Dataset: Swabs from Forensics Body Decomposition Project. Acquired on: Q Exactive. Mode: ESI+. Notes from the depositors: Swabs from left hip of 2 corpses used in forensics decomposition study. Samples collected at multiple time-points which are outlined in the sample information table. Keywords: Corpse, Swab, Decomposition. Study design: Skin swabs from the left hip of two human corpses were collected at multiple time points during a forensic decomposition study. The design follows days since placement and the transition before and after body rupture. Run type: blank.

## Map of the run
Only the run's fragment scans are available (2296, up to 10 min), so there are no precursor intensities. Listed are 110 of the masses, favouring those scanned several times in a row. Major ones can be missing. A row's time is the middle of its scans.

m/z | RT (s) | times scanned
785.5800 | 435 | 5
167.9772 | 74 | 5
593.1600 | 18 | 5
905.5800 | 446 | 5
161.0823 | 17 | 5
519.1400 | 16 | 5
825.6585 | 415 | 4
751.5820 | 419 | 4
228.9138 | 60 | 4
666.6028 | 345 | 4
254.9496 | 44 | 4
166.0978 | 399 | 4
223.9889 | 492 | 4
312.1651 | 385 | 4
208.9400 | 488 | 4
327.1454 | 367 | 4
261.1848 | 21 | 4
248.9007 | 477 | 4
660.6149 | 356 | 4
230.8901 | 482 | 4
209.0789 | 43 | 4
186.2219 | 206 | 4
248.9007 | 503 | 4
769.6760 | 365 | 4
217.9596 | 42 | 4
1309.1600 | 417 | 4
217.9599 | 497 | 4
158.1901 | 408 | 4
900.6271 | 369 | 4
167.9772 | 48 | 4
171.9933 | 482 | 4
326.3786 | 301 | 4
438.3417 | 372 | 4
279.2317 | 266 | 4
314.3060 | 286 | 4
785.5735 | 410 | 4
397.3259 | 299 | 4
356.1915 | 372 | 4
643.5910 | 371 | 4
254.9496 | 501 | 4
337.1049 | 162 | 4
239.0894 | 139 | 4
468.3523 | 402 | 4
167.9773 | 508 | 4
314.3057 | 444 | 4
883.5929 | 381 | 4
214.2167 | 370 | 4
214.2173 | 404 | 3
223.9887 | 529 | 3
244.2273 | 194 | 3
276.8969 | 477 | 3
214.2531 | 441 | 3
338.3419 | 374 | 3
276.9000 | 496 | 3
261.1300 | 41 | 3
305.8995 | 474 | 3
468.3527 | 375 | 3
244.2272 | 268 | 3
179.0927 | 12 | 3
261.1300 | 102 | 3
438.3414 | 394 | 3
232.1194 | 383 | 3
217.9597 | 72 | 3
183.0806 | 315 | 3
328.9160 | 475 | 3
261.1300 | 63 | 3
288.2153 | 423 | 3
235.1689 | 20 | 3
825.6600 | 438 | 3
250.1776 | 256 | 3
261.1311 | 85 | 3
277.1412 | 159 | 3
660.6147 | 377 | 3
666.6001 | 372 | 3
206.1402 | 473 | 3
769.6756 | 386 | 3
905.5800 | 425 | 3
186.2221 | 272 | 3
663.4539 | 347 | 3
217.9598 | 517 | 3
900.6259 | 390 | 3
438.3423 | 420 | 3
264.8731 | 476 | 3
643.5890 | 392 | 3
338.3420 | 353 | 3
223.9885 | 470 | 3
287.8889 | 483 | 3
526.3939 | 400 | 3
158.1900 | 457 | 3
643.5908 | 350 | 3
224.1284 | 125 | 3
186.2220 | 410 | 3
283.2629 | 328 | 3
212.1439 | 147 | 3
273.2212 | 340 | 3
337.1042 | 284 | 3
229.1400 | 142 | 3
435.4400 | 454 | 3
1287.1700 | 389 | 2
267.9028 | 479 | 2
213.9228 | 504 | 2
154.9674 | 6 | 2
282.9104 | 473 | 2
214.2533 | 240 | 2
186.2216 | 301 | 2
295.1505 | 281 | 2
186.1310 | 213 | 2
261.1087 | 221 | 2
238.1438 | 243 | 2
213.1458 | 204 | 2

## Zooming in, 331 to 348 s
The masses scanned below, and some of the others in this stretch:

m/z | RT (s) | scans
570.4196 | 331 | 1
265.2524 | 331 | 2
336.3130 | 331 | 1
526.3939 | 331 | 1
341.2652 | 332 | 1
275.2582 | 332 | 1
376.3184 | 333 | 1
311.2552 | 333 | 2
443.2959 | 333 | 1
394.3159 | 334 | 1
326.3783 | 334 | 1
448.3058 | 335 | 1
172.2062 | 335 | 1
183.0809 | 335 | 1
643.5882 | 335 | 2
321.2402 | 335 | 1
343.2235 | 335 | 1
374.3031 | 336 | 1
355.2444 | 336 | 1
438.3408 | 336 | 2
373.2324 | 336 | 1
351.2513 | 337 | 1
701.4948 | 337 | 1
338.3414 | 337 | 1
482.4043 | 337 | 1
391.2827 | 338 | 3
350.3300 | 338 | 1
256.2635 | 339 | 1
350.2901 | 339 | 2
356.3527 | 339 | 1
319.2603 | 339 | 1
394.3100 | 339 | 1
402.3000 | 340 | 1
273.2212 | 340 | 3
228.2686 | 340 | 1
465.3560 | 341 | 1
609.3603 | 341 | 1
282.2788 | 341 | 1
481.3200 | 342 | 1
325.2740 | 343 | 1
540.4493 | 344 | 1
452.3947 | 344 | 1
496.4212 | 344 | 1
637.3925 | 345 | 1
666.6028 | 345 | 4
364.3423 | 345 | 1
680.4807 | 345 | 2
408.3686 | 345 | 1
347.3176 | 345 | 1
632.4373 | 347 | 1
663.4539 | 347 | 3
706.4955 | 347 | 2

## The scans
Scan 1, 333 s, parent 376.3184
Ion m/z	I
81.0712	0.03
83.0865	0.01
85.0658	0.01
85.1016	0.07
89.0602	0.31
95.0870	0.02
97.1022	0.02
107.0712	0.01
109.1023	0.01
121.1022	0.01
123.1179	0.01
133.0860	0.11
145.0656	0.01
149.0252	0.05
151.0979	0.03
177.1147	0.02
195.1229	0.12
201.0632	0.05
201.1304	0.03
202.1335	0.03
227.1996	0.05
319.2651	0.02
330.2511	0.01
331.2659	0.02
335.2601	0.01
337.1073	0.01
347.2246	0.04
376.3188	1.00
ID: Fragments with one fitting formula: 89.0602 C4H9O2+, 85.1016 C6H13+.

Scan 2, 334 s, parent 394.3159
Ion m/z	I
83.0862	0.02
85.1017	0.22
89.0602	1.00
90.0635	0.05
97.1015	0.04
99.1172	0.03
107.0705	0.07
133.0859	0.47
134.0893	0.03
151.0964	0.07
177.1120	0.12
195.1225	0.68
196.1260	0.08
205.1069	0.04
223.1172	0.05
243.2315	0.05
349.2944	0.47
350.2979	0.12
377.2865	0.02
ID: C20H44NO6+; most likely C20H40O6 as [M+NH4]+. No structure assigned. Likely class: Carboxylic acids and derivatives.
Structure candidates for C20H40O6 [M+NH4]+, most likely first: CCCCCCCCCCCOCCOCCOCCOCCOC=O (in silico) (11%); CCCCCCCCC=COCCOCCOCCOCCOCCO (in silico) (3%); not listed (86%)
Peaks: 349.2944 = C19H41O5+; 243.2315 = C15H31O2+; 223.1172 = C9H19O6+; 205.1069 = C9H17O5+; 195.1225 = C8H19O5+; 177.1120 = C8H17O4+; 151.0964 = C6H15O4+; 133.0859 = C6H13O3+; 107.0705 = C4H11O3+; 89.0602 = C4H9O2+; 85.1017 = C6H13+

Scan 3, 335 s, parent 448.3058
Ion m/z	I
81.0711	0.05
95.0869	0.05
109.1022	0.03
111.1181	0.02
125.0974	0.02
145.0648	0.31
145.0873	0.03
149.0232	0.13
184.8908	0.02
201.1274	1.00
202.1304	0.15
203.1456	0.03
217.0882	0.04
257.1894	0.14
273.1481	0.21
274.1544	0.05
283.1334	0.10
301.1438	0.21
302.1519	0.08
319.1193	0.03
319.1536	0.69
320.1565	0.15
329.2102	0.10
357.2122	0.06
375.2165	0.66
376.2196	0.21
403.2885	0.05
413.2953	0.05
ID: Formula candidates: C26H42NO5+, score 0.65. Assuming C26H42NO5+: fragments: 375.2165 C22H31O5+, 319.1536 C18H23O5+, 273.1481 C17H21O3+, 257.1894 C18H25O+, 201.1274 C14H17O+, 149.0232 C8H5O3+, 145.0648 C10H9O+.

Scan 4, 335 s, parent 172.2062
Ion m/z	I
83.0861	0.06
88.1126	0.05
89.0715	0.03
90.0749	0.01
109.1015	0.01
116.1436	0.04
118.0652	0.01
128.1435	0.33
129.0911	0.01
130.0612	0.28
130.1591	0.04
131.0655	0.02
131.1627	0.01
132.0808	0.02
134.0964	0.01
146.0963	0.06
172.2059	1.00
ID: Best ion formula, uncertain: C11H26N+. This spectrum alone may not be enough to confirm it.
Peaks: 172.2059 = precursor; 130.1591 = C8H20N+; 128.1435 = C8H18N+; 116.1436 = C7H18N+; 88.1126 = C5H14N+; 83.0861 = C6H11+

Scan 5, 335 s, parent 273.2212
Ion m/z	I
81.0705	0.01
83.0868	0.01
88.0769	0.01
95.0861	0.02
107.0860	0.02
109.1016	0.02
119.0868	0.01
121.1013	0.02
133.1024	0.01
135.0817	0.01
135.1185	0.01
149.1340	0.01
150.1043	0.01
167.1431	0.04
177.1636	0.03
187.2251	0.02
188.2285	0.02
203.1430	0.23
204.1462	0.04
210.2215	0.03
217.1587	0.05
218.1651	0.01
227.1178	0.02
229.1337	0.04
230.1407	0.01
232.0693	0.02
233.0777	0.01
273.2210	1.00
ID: C19H29O+; most likely C19H28O as [M+H]+. No structure assigned.
Peaks: 273.2210 = precursor; 217.1587 = C15H21O+; 203.1430 = C14H19O+; 177.1636 = C13H21+; 167.1431 = C11H19O+; 135.0817 = C9H11O+; 133.1024 = C10H13+; 121.1013 = C9H13+; 109.1016 = C8H13+; 107.0860 = C8H11+; 95.0861 = C7H11+; 81.0705 = C6H9+

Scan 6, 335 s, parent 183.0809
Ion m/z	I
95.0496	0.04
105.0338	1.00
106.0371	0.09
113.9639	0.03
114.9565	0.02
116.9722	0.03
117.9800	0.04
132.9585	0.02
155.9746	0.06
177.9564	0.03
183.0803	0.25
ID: [M+H]+ of C13H10O, probably Benzophenone, O=C(c1ccccc1)c1ccccc1. Likely class: Benzene and substituted derivatives.
Structure candidates for C13H10O [M+H]+, most likely first: Benzophenone, O=C(c1ccccc1)c1ccccc1 (78%); not listed (22%)
Peaks: 183.0803 = precursor; 105.0338 = C7H5O+ benzoyl

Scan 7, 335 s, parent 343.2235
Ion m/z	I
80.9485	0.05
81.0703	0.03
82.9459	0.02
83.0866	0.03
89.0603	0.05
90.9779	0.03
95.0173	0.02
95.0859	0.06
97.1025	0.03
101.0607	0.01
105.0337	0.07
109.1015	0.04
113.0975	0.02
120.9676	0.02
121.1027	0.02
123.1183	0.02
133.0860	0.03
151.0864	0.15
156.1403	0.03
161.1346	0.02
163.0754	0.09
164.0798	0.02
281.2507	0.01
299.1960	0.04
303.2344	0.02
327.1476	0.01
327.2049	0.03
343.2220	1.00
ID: Formula candidates: C17H31N2O5+, score 0.10. Fragments with one fitting formula: 109.1015 C8H13+, 101.0607 C5H9O2+, 95.0859 C7H11+, 89.0603 C4H9O2+, 81.0703 C6H9+.

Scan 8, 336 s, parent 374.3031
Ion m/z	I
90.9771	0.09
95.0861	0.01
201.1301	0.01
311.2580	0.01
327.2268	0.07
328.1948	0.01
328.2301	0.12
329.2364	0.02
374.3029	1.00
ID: Composition C22H41NNaO2+; not identified further. Another ion of the same compound would help confirm this.

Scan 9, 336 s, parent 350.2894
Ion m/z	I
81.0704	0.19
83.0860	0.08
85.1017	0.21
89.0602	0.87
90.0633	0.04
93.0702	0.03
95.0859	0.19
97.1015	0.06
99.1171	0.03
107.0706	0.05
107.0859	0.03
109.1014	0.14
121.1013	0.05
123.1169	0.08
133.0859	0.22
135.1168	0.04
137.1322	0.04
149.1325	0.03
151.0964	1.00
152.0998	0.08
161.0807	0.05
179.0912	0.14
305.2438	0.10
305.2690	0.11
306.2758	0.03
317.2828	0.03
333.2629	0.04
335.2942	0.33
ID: C18H40NO5+; most likely C18H36O5 as [M+NH4]+. No structure assigned. This scan alone may not settle the call.
Structure candidates for C18H36O5 [M+NH4]+, most likely first: CCCCCCCCCCCOCCOCCOCCOC=O (in silico) (14%); not listed (86%)
Peaks: 333.2629 = C18H37O5+; 305.2690 = C17H37O4+; 179.0912 = C7H15O5+; 161.0807 = C7H13O4+; 151.0964 = C6H15O4+; 137.1322 = C10H17+; 135.1168 = C10H15+; 123.1169 = C9H15+; 121.1013 = C9H13+; 109.1014 = C8H13+; 107.0706 = C4H11O3+; 97.1015 = C7H13+; 95.0859 = C7H11+; 85.1017 = C6H13+; 83.0860 = C6H11+; 81.0704 = C6H9+

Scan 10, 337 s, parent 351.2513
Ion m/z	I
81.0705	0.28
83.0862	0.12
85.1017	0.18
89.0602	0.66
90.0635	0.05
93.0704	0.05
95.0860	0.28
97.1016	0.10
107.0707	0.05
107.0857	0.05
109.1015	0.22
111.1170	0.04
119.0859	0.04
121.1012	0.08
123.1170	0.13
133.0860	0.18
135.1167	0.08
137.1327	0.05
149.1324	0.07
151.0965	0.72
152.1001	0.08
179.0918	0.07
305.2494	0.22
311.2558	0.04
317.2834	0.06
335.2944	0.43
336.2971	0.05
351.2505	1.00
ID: C19H36NaO4+; most likely C19H36O4 as [M+Na]+. No structure assigned.
Peaks: 351.2505 = precursor; 151.0965 = C6H15O4+; 149.1324 = C11H17+; 137.1327 = C10H17+; 135.1167 = C10H15+; 123.1170 = C9H15+; 121.1012 = C9H13+; 119.0859 = C9H11+; 111.1170 = C8H15+; 109.1015 = C8H13+; 107.0857 = C8H11+; 107.0707 = C4H11O3+; 97.1016 = C7H13+; 95.0860 = C7H11+; 93.0704 = C7H9+; 85.1017 = C6H13+; 83.0862 = C6H11+; 81.0705 = C6H9+

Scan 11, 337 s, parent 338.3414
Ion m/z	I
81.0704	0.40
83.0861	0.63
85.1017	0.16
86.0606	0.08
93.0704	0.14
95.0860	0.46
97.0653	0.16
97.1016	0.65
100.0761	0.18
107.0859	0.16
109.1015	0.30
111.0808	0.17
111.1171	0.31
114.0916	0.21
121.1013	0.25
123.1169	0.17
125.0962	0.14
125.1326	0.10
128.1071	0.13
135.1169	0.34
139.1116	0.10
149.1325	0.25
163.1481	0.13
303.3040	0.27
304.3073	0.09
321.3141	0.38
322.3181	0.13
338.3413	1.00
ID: Composition C22H44NO+; not identified further. Likely class: Fatty Acyls.
Peaks: 338.3413 = precursor; 303.3040 = C22H39+; 163.1481 = C12H19+; 149.1325 = C11H17+; 139.1116 = C9H15O+; 135.1169 = C10H15+; 128.1071 = C7H14NO+; 125.1326 = C9H17+; 125.0962 = C8H13O+; 123.1169 = C9H15+; 121.1013 = C9H13+; 114.0916 = C6H12NO+; 111.1171 = C8H15+; 111.0808 = C7H11O+; 109.1015 = C8H13+; 107.0859 = C8H11+; 100.0761 = C5H10NO+; 97.1016 = C7H13+; 97.0653 = C6H9O+; 95.0860 = C7H11+; 93.0704 = C7H9+; 86.0606 = C4H8NO+; 85.1017 = C6H13+; 83.0861 = C6H11+; 81.0704 = C6H9+

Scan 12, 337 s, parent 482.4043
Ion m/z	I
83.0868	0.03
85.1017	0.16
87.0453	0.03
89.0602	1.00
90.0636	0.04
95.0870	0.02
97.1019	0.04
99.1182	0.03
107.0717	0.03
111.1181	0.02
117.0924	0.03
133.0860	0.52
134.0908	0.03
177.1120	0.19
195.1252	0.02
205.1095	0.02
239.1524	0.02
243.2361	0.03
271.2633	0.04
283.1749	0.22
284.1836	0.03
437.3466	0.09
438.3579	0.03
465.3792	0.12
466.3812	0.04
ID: C25H56NO7+; most likely C25H52O7 as [M+NH4]+. No structure assigned. Likely class: Organooxygen compounds.
Peaks: 465.3792 = C25H53O7+; 437.3466 = C23H49O7+; 283.1749 = C12H27O7+; 85.1017 = C6H13+

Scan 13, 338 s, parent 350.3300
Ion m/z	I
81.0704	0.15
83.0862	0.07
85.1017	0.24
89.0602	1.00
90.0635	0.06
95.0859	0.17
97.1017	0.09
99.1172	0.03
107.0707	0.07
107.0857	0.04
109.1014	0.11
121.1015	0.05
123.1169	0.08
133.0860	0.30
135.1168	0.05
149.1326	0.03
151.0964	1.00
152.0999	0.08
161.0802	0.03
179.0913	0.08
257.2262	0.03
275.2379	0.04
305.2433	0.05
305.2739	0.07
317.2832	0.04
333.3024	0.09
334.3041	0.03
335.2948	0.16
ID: Fragments with one fitting formula: 123.1169 C9H15+, 121.1015 C9H13+, 109.1014 C8H13+, 107.0707 C4H11O3+, 97.1017 C7H13+, 95.0859 C7H11+, 89.0602 C4H9O2+, 85.1017 C6H13+, 83.0862 C6H11+, 81.0704 C6H9+.

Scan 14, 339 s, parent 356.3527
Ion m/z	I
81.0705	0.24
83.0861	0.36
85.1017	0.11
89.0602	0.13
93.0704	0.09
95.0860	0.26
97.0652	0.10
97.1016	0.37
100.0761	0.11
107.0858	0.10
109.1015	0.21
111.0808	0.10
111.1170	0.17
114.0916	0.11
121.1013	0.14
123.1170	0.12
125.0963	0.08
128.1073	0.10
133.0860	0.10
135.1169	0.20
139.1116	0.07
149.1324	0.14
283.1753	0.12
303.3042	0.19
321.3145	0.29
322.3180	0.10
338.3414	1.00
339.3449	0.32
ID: Composition C22H46NO2+; not identified further. Likely class: Fatty Acyls.
Peaks: 338.3414 = C22H44NO+; 321.3145 = C22H41O+; 303.3042 = C22H39+; 149.1324 = C11H17+; 139.1116 = C9H15O+; 135.1169 = C10H15+; 128.1073 = C7H14NO+; 125.0963 = C8H13O+; 123.1170 = C9H15+; 121.1013 = C9H13+; 114.0916 = C6H12NO+; 111.1170 = C8H15+; 111.0808 = C7H11O+; 109.1015 = C8H13+; 107.0858 = C8H11+; 100.0761 = C5H10NO+; 97.1016 = C7H13+; 97.0652 = C6H9O+; 95.0860 = C7H11+; 93.0704 = C7H9+; 85.1017 = C6H13+; 83.0861 = C6H11+; 81.0705 = C6H9+

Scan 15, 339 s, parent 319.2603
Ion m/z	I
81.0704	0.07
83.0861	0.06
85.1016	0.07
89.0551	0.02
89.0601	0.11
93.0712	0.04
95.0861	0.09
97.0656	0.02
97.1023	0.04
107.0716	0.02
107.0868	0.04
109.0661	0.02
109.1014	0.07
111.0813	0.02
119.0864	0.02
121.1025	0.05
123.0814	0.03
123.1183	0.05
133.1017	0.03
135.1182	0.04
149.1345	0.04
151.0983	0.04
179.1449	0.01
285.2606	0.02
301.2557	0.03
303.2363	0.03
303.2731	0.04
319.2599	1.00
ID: Composition C19H36NaO2+; not identified further.
Peaks: 319.2599 = precursor; 133.1017 = C10H13+; 123.0814 = C8H11O+; 119.0864 = C9H11+; 111.0813 = C7H11O+; 109.1014 = C8H13+; 97.1023 = C7H13+; 97.0656 = C6H9O+; 95.0861 = C7H11+; 85.1016 = C6H13+; 83.0861 = C6H11+; 81.0704 = C6H9+

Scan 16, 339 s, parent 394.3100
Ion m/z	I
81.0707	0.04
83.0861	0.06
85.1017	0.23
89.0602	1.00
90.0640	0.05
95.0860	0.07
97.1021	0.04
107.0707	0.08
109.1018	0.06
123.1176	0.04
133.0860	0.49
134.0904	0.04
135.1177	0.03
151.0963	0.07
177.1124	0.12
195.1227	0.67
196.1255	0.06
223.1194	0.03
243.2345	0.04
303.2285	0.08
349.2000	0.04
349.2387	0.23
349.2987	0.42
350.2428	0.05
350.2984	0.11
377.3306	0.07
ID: Fragments with one fitting formula: 109.1018 C8H13+, 107.0707 C4H11O3+, 95.0860 C7H11+, 89.0602 C4H9O2+, 85.1017 C6H13+, 83.0861 C6H11+.

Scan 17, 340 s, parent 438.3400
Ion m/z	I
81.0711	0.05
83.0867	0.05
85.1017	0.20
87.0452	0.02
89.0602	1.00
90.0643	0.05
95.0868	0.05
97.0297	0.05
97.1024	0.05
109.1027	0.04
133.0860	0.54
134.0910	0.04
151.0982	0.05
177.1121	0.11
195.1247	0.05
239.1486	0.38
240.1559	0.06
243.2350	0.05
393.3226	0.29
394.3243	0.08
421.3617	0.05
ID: Fragments with one fitting formula: 151.0982 C7H11N4+, 89.0602 C4H9O2+, 85.1017 C6H13+.

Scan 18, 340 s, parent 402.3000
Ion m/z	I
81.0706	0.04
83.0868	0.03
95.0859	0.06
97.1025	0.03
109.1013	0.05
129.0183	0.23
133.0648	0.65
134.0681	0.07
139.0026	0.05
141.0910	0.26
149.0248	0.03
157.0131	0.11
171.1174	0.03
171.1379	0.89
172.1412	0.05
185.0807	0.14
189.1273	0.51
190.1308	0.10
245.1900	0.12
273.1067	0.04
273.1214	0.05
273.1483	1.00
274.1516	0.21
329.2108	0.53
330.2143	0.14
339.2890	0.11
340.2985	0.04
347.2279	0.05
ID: Formula candidates: C25H40NO3+, score 0.86. Top candidate: [M+H]+ of C25H39NO3. Assuming C25H40NO3+: fragments: 329.2108 C21H29O3+, 273.1483 C17H21O3+, 245.1900 C17H25O+, 189.1273 C13H17O+, 171.1379 C10H19O2+, 141.0910 C8H13O2+, 133.0648 C9H9O+, 109.1013 C8H13+, 95.0859 C7H11+, 81.0706 C6H9+.

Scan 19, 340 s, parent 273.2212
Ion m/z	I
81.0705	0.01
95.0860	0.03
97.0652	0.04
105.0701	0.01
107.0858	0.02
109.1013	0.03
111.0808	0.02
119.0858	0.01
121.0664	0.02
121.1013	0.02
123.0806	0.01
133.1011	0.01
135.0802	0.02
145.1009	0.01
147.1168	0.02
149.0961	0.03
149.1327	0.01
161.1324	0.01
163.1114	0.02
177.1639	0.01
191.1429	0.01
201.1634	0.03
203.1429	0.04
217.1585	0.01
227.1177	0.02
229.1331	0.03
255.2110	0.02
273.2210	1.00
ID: C19H29O+; most likely C19H28O as [M+H]+. No structure assigned.
Peaks: 273.2210 = precursor; 255.2110 = C19H27+; 217.1585 = C15H21O+; 203.1429 = C14H19O+; 201.1634 = C15H21+; 191.1429 = C13H19O+; 177.1639 = C13H21+; 163.1114 = C11H15O+; 161.1324 = C12H17+; 149.1327 = C11H17+; 149.0961 = C10H13O+; 147.1168 = C11H15+; 145.1009 = C11H13+; 135.0802 = C9H11O+; 133.1011 = C10H13+; 123.0806 = C8H11O+; 121.1013 = C9H13+; 119.0858 = C9H11+; 111.0808 = C7H11O+; 109.1013 = C8H13+; 107.0858 = C8H11+; 105.0701 = C8H9+; 97.0652 = C6H9O+; 95.0860 = C7H11+; 81.0705 = C6H9+

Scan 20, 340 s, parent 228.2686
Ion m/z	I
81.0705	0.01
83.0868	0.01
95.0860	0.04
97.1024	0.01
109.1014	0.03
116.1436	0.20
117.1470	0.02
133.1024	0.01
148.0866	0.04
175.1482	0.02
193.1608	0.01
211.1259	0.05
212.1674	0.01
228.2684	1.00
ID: Composition C15H34N+; not identified further. Likely class: Organonitrogen compounds. This scan alone may not settle the call.
Peaks: 228.2684 = precursor; 116.1436 = C7H18N+; 97.1024 = C7H13+

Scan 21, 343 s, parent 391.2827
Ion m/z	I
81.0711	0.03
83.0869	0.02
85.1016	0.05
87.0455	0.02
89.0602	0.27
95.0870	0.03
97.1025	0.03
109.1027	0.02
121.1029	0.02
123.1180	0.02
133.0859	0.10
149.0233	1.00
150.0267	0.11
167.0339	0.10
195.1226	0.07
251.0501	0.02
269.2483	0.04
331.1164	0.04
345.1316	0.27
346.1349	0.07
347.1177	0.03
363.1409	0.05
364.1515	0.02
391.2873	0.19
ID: Best ion formula, uncertain: C24H39O4+. Likely class: Benzene and substituted derivatives.
Peaks: 391.2873 = precursor; 167.0339 = C8H7O4+; 149.0233 = C8H5O3+; 85.1016 = C6H13+

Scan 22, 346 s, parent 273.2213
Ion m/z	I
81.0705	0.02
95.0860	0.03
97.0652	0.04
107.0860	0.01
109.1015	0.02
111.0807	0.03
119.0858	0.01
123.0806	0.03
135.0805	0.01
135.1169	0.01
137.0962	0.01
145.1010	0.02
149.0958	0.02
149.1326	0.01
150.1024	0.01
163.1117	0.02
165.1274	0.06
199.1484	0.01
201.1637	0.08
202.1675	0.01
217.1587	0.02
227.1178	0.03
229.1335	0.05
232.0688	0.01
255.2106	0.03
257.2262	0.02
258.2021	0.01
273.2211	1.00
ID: C19H29O+; most likely C19H28O as [M+H]+. No structure assigned.
Peaks: 273.2211 = precursor; 255.2106 = C19H27+; 217.1587 = C15H21O+; 201.1637 = C15H21+; 199.1484 = C15H19+; 165.1274 = C11H17O+; 163.1117 = C11H15O+; 149.1326 = C11H17+; 149.0958 = C10H13O+; 145.1010 = C11H13+; 137.0962 = C9H13O+; 135.1169 = C10H15+; 135.0805 = C9H11O+; 123.0806 = C8H11O+; 119.0858 = C9H11+; 111.0807 = C7H11O+; 109.1015 = C8H13+; 107.0860 = C8H11+; 97.0652 = C6H9O+; 95.0860 = C7H11+; 81.0705 = C6H9+

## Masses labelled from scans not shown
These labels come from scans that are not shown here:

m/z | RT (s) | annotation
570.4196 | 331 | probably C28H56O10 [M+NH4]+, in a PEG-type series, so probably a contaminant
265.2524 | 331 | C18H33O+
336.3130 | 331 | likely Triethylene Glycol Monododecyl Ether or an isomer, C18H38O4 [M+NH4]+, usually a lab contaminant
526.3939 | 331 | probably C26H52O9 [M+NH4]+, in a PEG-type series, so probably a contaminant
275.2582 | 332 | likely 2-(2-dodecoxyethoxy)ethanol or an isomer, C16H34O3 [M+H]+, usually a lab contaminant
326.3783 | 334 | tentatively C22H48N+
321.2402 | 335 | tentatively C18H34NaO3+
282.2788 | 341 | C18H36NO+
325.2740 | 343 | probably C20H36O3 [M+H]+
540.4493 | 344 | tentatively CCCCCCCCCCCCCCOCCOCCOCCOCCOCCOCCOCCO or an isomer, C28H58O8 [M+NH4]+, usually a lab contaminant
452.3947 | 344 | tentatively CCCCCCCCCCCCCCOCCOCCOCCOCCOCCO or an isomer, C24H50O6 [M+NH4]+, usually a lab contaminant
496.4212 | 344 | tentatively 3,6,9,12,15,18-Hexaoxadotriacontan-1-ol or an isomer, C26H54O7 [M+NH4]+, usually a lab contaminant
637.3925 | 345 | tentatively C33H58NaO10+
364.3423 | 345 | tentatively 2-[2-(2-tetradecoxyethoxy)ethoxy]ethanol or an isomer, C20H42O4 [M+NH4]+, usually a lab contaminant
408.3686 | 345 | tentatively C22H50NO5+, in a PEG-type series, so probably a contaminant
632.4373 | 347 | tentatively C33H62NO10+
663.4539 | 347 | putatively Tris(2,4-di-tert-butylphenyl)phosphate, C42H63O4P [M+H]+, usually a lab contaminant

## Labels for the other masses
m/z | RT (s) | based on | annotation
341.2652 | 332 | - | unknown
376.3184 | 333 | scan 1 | unknown
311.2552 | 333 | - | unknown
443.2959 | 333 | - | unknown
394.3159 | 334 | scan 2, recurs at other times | probably C20H40O6 [M+NH4]+ (perhaps background, or a peak's tail)
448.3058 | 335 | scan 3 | unknown
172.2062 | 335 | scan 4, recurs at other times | tentatively C11H26N+ (perhaps background, or a peak's tail)
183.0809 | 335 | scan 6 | likely Benzophenone, C13H10O [M+H]+, usually a lab contaminant
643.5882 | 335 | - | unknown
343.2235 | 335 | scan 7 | unknown
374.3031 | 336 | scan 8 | probably C22H41NNaO2+
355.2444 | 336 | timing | probably [M+Na]+ of the molecule that gives 350.2901 (C18H36O5)
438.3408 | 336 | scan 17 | unknown
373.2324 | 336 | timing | probably [M+2Na-H]+ of the molecule that gives 351.2513 (C19H36O4)
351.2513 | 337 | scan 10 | probably C19H36O4 [M+Na]+
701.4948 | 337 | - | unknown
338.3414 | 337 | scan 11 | C22H44NO+
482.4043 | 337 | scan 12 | probably C25H52O7 [M+NH4]+
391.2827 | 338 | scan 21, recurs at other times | tentatively C24H39O4+ (perhaps background, or a peak's tail)
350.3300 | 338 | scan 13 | unknown
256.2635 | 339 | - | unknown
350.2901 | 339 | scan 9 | probably C18H36O5 [M+NH4]+
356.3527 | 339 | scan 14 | C22H46NO2+
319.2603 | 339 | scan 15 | C19H36NaO2+
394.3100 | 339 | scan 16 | unknown
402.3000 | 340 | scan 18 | unknown
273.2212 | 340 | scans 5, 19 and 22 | probably C19H28O [M+H]+
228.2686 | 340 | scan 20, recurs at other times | probably C15H34N+ (perhaps background, or a peak's tail)
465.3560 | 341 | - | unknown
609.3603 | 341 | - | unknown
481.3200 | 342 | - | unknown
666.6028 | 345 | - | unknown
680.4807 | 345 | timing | probably [M+NH4]+ of the molecule that gives 663.4539 (putatively Tris(2,4-di-tert-butylphenyl)phosphate), usually a lab contaminant
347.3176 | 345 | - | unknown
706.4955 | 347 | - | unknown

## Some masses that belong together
- At 337 s, 2 masses probably come from one molecule, C19H36O4: 351.2513 [M+Na]+ and 373.2324 [M+2Na-H]+.
- At 339 s, 2 masses probably come from one molecule, C18H36O5: 350.2901 [M+NH4]+ and 355.2444 [M+Na]+.
- At 347 s, 2 masses probably come from one molecule, putatively Tris(2,4-di-tert-butylphenyl)phosphate (C42H63O4P), usually a lab contaminant: 663.4539 [M+H]+ and 680.4807 [M+NH4]+.